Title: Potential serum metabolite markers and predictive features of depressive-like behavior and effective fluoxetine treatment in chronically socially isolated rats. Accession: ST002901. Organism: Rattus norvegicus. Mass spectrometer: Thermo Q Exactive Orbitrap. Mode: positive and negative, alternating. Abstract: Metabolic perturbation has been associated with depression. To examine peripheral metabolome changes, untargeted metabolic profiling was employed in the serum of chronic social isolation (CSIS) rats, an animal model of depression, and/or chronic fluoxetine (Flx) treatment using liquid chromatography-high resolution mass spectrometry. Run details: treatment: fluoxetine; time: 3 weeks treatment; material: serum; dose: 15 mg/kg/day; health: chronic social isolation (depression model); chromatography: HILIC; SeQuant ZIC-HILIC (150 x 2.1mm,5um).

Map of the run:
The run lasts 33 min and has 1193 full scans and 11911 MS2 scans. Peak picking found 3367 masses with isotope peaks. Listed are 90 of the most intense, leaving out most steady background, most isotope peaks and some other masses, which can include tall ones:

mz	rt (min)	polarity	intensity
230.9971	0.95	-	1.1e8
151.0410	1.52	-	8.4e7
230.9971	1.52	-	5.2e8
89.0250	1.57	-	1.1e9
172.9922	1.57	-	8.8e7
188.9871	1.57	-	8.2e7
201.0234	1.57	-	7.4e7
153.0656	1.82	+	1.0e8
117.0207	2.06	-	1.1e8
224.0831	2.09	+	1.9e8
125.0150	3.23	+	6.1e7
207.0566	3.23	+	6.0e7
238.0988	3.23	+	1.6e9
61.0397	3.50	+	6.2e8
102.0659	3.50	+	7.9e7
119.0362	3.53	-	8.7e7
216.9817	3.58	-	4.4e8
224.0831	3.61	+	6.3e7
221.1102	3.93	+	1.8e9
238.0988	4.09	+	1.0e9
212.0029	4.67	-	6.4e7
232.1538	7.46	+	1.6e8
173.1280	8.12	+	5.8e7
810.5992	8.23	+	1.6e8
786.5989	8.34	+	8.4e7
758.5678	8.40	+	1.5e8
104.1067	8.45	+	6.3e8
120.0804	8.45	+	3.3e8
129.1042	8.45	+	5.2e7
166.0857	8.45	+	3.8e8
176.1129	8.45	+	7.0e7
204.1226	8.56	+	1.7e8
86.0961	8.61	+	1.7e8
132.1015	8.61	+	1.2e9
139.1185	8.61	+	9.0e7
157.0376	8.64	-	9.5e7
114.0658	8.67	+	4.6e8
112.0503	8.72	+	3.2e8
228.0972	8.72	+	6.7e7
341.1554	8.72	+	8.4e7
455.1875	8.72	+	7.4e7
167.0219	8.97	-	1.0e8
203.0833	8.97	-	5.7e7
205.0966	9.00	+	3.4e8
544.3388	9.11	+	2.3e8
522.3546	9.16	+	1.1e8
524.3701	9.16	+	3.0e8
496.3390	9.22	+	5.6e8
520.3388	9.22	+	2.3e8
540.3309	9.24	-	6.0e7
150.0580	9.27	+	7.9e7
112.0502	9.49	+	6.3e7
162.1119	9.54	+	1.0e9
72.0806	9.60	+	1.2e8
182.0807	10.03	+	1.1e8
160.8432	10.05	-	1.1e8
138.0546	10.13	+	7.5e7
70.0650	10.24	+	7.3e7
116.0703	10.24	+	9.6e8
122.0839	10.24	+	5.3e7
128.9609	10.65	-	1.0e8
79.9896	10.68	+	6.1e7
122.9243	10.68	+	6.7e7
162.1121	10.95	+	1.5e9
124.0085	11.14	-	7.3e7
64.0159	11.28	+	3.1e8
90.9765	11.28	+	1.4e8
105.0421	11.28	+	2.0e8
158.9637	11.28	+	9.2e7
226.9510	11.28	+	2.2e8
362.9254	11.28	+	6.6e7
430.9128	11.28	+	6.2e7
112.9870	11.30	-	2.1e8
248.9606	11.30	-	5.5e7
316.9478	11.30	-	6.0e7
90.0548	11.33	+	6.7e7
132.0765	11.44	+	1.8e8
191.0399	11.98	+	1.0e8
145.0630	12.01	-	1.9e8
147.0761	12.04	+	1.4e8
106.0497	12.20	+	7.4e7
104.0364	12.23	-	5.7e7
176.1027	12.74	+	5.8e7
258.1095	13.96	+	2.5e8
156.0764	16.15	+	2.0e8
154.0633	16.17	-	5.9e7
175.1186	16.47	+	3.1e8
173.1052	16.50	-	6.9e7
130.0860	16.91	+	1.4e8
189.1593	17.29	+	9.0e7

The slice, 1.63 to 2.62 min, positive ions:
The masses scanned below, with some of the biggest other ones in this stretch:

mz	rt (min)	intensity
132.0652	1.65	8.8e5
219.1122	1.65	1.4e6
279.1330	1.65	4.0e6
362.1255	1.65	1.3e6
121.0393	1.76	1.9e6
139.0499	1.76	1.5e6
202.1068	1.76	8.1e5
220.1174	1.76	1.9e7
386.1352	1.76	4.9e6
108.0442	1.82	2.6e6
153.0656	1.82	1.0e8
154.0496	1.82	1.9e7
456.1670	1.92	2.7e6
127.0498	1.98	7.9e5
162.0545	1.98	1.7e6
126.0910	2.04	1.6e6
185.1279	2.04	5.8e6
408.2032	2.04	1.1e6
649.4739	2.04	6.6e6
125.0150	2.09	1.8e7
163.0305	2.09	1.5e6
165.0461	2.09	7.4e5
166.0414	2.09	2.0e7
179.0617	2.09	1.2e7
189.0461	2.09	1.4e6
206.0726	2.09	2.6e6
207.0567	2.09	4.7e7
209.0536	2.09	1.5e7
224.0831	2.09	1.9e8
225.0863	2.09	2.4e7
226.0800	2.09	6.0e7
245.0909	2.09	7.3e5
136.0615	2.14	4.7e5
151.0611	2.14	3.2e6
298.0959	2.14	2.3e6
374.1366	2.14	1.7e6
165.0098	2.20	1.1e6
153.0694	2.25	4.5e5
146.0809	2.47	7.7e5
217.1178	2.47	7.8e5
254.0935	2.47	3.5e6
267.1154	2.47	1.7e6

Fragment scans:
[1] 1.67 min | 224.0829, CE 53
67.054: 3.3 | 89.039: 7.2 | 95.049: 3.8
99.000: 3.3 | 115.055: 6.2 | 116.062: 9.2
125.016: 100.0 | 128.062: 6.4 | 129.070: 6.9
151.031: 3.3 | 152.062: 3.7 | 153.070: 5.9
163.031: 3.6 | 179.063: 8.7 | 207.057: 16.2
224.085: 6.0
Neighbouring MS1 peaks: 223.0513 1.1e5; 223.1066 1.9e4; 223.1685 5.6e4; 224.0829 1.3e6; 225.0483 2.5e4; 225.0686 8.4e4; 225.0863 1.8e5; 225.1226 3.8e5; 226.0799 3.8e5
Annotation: Tentative: Norketamine (C12H14ClNO, [M+H]+), NC1(c2ccccc2Cl)CCCCC1=O, or a close isomer. Class: Benzenoids > Benzene and substituted derivatives.
Peak assignments: 67.054 C5H7+; 95.049 C6H7O+; 115.055 C9H7+; 125.016 C7H6Cl+; 129.070 C10H9+; 151.031 C9H8Cl+; 163.031 C10H8Cl+; 179.063 C11H12Cl+; 207.057 C12H12ClO+; 224.085 C12H15ClNO+ precursor

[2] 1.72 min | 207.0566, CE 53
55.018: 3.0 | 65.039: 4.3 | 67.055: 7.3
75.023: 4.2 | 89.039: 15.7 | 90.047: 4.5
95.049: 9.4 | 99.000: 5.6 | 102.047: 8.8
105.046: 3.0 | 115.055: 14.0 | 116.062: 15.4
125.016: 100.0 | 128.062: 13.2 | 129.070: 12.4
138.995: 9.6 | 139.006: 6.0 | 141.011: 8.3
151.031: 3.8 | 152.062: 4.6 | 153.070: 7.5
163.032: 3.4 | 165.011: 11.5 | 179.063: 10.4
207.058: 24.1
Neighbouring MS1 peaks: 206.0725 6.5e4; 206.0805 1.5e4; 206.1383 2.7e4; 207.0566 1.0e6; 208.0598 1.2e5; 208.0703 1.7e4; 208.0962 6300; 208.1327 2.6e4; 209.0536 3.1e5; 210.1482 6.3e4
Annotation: Elutes with scan 1, and the two masses fit one molecule, C12H14ClNO, as [M+H]+ there and [M+H-NH3]+ here. The ion is then C12H12ClO+.
Peak assignments: 65.039 C5H5+; 67.055 C5H7+; 89.039 C7H5+; 95.049 C6H7O+; 99.000 C5H4Cl+; 115.055 C9H7+; 116.062 C9H8+•; 125.016 C7H6Cl+; 128.062 C10H8+•; 129.070 C10H9+; 138.995 C7H4ClO+; 141.011 C7H6ClO+; 153.070 C12H9+; 165.011 C9H6ClO+; 179.063 C11H12Cl+; 207.058 C12H12ClO+ precursor

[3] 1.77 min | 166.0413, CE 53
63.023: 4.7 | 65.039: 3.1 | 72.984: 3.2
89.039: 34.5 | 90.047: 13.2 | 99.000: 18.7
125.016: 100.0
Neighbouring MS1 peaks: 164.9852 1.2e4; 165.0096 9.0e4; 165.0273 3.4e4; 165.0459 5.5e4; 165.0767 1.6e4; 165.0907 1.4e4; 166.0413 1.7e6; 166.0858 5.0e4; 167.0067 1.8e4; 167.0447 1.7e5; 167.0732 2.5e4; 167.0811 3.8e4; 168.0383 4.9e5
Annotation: Ion formula C9H9ClN+; adduct and structure open. (p = 0.99). Likely class: Benzene and substituted derivatives.
Peak assignments: 63.023 C5H3+; 89.039 C7H5+; 90.047 C7H6+•; 99.000 C5H4Cl+; 125.016 C7H6Cl+

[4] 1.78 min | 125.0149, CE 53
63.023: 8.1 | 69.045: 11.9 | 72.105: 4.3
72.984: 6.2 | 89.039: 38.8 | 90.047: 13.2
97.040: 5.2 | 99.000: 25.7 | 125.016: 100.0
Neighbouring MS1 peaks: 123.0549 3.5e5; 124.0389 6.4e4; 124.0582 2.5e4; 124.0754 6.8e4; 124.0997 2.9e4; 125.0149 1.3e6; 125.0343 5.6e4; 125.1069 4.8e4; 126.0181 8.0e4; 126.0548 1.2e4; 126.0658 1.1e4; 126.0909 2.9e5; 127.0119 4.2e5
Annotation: Appears at about the same time as scan 1, whose fragments include this mass, so it may be a piece formed before the scan. Without that clue: Ion formula C7H6Cl+; adduct and structure open. (p = 0.99).
Peak assignments: 63.023 C5H3+; 72.984 C3H2Cl+; 89.039 C7H5+; 90.047 C7H6+•; 99.000 C5H4Cl+; 125.016 C7H6Cl+ precursor

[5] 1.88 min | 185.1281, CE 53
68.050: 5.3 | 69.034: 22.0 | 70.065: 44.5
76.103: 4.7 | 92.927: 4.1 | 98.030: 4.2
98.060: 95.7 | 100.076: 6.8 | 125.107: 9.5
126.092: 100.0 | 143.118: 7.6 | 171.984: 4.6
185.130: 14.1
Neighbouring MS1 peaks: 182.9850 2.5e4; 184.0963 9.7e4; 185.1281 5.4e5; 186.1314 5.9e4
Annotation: Ion formula C9H17N2O2+; adduct and structure open. (p = 1.00). Likely class: Pyrrolidines.
Peak assignments: 68.050 C4H6N+; 69.034 C4H5O+; 70.065 C4H8N+; 98.060 C5H8NO+; 100.076 C5H10NO+; 125.107 C7H13N2+; 126.092 C7H12NO+; 143.118 C7H15N2O+; 185.130 C9H17N2O2+ precursor

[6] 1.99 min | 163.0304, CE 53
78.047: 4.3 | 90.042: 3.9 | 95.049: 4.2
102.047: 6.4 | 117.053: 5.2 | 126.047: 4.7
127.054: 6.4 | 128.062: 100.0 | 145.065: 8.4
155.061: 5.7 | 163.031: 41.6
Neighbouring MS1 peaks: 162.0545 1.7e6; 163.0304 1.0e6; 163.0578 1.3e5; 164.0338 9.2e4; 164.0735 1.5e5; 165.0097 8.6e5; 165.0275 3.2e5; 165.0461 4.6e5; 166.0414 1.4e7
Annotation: Likely formula C10H7Cl ([M+H]+, ion C10H8Cl+). (p = 0.98).
Peak assignments: 127.054 C10H7+; 128.062 C10H8+•; 163.031 C10H8Cl+ precursor

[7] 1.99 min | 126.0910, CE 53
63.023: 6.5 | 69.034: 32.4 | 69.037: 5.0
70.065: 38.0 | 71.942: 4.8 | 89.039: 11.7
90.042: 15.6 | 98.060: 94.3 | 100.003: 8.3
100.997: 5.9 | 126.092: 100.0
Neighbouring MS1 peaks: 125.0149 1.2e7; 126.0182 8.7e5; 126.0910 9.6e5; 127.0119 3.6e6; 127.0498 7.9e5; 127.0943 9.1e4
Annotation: Ion formula C7H12NO+; adduct and structure open. (p = 1.00).
Peak assignments: 63.023 C5H3+; 69.034 C4H5O+; 70.065 C4H8N+; 98.060 C5H8NO+; 126.092 C7H12NO+ precursor
Candidates for C7H13NO2 [M+H-H2O]+, with the chance of each: 0.44 1-(3-hydroxypropyl)pyrrolidin-2-one, O=C1CCCN1CCCO; 0.56 other

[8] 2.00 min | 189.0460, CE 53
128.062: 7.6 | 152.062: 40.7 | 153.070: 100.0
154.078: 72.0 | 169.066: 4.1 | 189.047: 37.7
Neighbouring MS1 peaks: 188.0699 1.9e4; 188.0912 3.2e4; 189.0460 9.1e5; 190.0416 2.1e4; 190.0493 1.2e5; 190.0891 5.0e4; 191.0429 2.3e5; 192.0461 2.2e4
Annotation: Ion formula C12H10Cl+; adduct and structure open. (p = 0.99).
Peak assignments: 153.070 C12H9+; 154.078 C12H10+•; 189.047 C12H10Cl+ precursor
Candidates, with the chance of each: 0.14 1-(8-chloronaphthalen-1-yl)ethanol, CC(O)c1cccc2cccc(Cl)c12 as [M+H-H2O]+; 0.05 Clc1ccc(-c2ccccc2)cc1 as [M+H]+; 0.81 other

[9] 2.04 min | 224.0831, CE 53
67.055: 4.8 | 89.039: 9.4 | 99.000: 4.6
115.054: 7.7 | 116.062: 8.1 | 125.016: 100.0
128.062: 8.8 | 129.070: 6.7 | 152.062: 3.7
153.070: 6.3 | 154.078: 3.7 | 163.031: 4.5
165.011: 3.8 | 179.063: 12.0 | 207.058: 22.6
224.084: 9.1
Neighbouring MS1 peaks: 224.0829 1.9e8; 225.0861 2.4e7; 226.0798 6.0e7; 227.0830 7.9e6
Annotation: [M+H]+ of C12H14ClNO. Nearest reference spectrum Norketamine, NC1(c2ccccc2Cl)CCCCC1=O; the fit is partial, so an isomer is as likely. Belongs to Benzenoids / Benzene and substituted derivatives.
Peak assignments: 67.055 C5H7+; 115.054 C9H7+; 125.016 C7H6Cl+; 129.070 C10H9+; 163.031 C10H8Cl+; 165.011 C9H6ClO+; 179.063 C11H12Cl+; 207.058 C12H12ClO+; 224.084 C12H15ClNO+ precursor

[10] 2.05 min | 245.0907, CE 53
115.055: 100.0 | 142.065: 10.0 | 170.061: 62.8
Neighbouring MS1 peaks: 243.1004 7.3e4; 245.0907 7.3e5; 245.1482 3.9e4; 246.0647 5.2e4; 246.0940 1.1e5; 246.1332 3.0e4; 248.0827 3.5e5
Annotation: Likely formula C13H12N2O3 ([M+H]+, ion C13H13N2O3+). (p = 0.95).
Peak assignments: 115.055 C9H7+; 142.065 C10H8N+; 170.061 C11H8NO+
Candidates for C13H12N2O3 [M+H]+, with the chance of each: 0.21 2-[3-(1H-indol-2-yl)prop-2-enoylamino]acetic acid, O=C(O)CNC(=O)C=Cc1cc2ccccc2[nH]1; 0.18 Indolyl-3-acryloylglycine, O=C(O)CNC(=O)C=Cc1c[nH]c2ccccc12; 0.61 other

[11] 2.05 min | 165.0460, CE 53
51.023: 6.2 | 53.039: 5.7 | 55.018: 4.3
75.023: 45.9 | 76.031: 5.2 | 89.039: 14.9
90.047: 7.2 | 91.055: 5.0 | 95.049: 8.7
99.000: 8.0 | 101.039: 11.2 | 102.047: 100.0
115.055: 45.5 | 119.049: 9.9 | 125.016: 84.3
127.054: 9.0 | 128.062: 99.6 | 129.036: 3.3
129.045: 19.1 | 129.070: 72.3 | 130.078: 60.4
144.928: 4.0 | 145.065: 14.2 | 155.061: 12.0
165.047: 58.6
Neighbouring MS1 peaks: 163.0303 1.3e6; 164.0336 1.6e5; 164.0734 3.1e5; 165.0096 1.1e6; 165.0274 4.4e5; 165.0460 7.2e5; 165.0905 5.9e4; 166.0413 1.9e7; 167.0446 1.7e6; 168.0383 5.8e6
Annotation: Ion formula C10H10Cl+; adduct and structure open. (p = 0.95).
Peak assignments: 51.023 C4H3+; 53.039 C4H5+; 89.039 C7H5+; 91.055 C7H7+; 99.000 C5H4Cl+; 101.039 C8H5+; 102.047 C8H6+•; 115.055 C9H7+; 125.016 C7H6Cl+; 129.070 C10H9+; 130.078 C10H10+•; 165.047 C10H10Cl+ precursor
Candidates for C10H11ClO [M+H-H2O]+, with the chance of each: 0.15 1-(4-chlorophenyl)cyclobutan-1-ol, OC1(c2ccc(Cl)cc2)CCC1; 0.05 1-(2-chlorophenyl)cyclobutan-1-ol, OC1(c2ccccc2Cl)CCC1; 0.80 other

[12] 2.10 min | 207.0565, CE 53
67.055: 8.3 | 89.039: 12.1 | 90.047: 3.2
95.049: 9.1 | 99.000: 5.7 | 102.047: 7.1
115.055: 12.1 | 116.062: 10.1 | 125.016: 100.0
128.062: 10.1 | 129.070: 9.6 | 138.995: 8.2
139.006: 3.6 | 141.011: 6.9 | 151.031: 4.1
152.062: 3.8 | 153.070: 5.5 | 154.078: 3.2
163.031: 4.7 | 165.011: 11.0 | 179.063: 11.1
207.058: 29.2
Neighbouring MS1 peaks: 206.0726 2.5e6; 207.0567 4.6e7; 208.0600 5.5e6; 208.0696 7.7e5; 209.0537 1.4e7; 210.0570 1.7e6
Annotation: This mass peaks at the same time as that of scan 1, and the two masses fit one molecule, C12H14ClNO, as [M+H]+ there and [M+H-NH3]+ here. That would make the ion C12H12ClO+.
Peak assignments: 67.055 C5H7+; 89.039 C7H5+; 95.049 C6H7O+; 99.000 C5H4Cl+; 115.055 C9H7+; 116.062 C9H8+•; 125.016 C7H6Cl+; 128.062 C10H8+•; 129.070 C10H9+; 138.995 C7H4ClO+; 141.011 C7H6ClO+; 151.031 C9H8Cl+; 153.070 C12H9+; 163.031 C10H8Cl+; 165.011 C9H6ClO+; 179.063 C11H12Cl+; 207.058 C12H12ClO+ precursor
Candidates for C12H13ClO2 [M+H-H2O]+, with the chance of each: 0.15 2-(2-chlorophenyl)-2-hydroxycyclohexan-1-one, O=C1CCCCC1(O)c1ccccc1Cl; 0.85 other

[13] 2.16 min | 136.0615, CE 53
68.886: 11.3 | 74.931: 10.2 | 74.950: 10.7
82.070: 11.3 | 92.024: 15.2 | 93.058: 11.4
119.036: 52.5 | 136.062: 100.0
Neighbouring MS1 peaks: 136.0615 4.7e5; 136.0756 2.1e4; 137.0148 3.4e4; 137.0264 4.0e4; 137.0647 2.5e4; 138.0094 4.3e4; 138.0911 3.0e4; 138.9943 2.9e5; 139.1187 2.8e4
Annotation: Ion formula C5H6N5+; adduct and structure open. (p = 1.00).
Peak assignments: 92.024 C4H2N3+; 119.036 C5H3N4+; 136.062 C5H6N5+ precursor

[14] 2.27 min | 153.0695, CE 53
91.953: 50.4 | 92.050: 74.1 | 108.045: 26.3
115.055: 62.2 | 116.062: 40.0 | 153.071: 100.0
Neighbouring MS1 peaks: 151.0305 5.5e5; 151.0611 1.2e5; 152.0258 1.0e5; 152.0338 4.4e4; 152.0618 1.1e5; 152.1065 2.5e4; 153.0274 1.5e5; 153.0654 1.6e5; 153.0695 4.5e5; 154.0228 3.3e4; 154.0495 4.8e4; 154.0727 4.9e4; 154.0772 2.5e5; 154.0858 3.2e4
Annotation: Best ion formula, uncertain: C12H9+. A better scan would help confirm this.

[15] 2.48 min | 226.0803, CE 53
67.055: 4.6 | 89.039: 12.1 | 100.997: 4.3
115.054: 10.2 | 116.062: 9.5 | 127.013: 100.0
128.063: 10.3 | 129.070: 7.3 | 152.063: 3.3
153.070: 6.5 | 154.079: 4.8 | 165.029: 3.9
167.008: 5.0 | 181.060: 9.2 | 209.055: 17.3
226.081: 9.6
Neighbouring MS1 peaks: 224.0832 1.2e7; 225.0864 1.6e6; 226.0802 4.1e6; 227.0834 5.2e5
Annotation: Ion formula C12H15ClNO+; adduct and structure open. The selected precursor is its M+2 isotope peak.

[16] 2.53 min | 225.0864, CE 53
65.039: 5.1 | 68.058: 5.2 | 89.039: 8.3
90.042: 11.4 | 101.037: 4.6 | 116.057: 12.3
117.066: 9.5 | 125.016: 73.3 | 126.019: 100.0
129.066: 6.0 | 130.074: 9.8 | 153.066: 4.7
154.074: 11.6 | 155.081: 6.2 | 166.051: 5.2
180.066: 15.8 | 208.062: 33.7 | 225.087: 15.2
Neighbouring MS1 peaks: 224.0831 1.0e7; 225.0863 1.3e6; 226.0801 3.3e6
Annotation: Ion formula C12H15ClNO+; adduct and structure open. The selected precursor is its M+1 isotope peak.

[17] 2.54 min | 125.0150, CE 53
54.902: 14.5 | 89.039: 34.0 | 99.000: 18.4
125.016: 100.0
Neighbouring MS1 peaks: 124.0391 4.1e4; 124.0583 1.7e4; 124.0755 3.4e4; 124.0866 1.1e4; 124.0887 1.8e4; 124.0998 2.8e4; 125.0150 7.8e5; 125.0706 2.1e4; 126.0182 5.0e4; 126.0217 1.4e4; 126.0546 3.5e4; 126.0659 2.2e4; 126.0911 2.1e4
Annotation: This mass peaks at the same time as that of scan 1, which has this ion among its fragments, so it may be a piece broken off in the ion source. Without that clue: Likely formula C7H5Cl ([M+H]+, ion C7H6Cl+). (p = 0.71).
Peak assignments: 89.039 C7H5+; 99.000 C5H4Cl+; 125.016 C7H6Cl+ precursor

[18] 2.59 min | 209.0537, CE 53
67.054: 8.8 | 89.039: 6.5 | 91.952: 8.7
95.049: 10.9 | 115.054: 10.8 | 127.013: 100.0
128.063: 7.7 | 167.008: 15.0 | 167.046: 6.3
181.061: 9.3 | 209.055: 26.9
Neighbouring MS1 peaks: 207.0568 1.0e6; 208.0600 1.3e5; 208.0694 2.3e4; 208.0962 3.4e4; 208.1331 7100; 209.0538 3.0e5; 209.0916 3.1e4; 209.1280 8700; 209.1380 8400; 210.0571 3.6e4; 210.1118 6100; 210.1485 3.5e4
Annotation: Ion formula C12H12ClO+; adduct and structure open. The selected precursor is its M+2 isotope peak.

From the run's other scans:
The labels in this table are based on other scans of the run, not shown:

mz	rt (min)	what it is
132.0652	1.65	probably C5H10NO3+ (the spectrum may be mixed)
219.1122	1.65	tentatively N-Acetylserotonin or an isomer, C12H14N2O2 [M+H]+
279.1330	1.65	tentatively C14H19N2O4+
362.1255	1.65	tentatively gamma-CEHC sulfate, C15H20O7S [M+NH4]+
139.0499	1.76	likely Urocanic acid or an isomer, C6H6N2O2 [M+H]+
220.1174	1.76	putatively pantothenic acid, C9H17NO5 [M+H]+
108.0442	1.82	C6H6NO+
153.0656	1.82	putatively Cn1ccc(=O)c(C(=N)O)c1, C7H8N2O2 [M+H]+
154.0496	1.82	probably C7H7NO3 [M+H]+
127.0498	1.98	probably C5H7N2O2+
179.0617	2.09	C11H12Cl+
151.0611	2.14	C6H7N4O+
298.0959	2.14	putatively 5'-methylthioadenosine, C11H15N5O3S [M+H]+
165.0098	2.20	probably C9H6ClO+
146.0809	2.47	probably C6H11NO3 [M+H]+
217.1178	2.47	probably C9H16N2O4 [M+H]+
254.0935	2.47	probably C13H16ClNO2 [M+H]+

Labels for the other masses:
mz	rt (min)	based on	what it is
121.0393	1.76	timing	probably [M+H-H2O]+ of the molecule that gives 139.0499 (likely Urocanic acid or an isomer)
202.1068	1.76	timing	probably [M+H-H2O]+ of the molecule that gives 220.1174 (putatively pantothenic acid)
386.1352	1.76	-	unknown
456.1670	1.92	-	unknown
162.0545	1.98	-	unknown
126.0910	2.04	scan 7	C7H12NO+
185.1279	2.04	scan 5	C9H17N2O2+
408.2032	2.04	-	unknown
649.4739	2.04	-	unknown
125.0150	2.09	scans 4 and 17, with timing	C7H6Cl+, probably an in-source fragment of the molecule that gives 224.0831 (tentatively Norketamine or an isomer)
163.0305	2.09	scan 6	probably C10H7Cl [M+H]+
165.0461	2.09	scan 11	C10H10Cl+
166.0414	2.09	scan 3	C9H9ClN+
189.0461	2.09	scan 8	C12H10Cl+
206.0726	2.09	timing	probably [M+H-H2O]+ of the molecule that gives 224.0831 (tentatively Norketamine or an isomer)
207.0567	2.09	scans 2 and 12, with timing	probably [M+H-NH3]+ of the molecule that gives 224.0831 (tentatively Norketamine or an isomer)
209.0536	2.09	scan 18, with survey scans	probably an isotope peak of 207.0567
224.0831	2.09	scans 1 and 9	tentatively Norketamine or an isomer, C12H14ClNO [M+H]+
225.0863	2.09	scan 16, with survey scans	probably an isotope peak of 224.0831
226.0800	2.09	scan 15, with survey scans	probably an isotope peak of 224.0831
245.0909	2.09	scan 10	probably C13H12N2O3 [M+H]+
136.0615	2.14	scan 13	C5H6N5+
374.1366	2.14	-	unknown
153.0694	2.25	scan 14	tentatively C12H9+
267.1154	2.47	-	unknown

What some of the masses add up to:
- At 1.76 min, 2 masses probably come from one molecule, putatively pantothenic acid (C9H17NO5): 220.1174 [M+H]+ and 202.1068 [M+H-H2O]+.
- At 1.76 min, 2 masses probably come from one molecule, likely Urocanic acid or an isomer (C6H6N2O2): 139.0499 [M+H]+ and 121.0393 [M+H-H2O]+.
- At 2.09 min, 4 masses probably come from one molecule, tentatively Norketamine or an isomer (C12H14ClNO): 224.0831 [M+H]+, 206.0726 [M+H-H2O]+, 207.0567 [M+H-NH3]+ and 125.0150 fragment.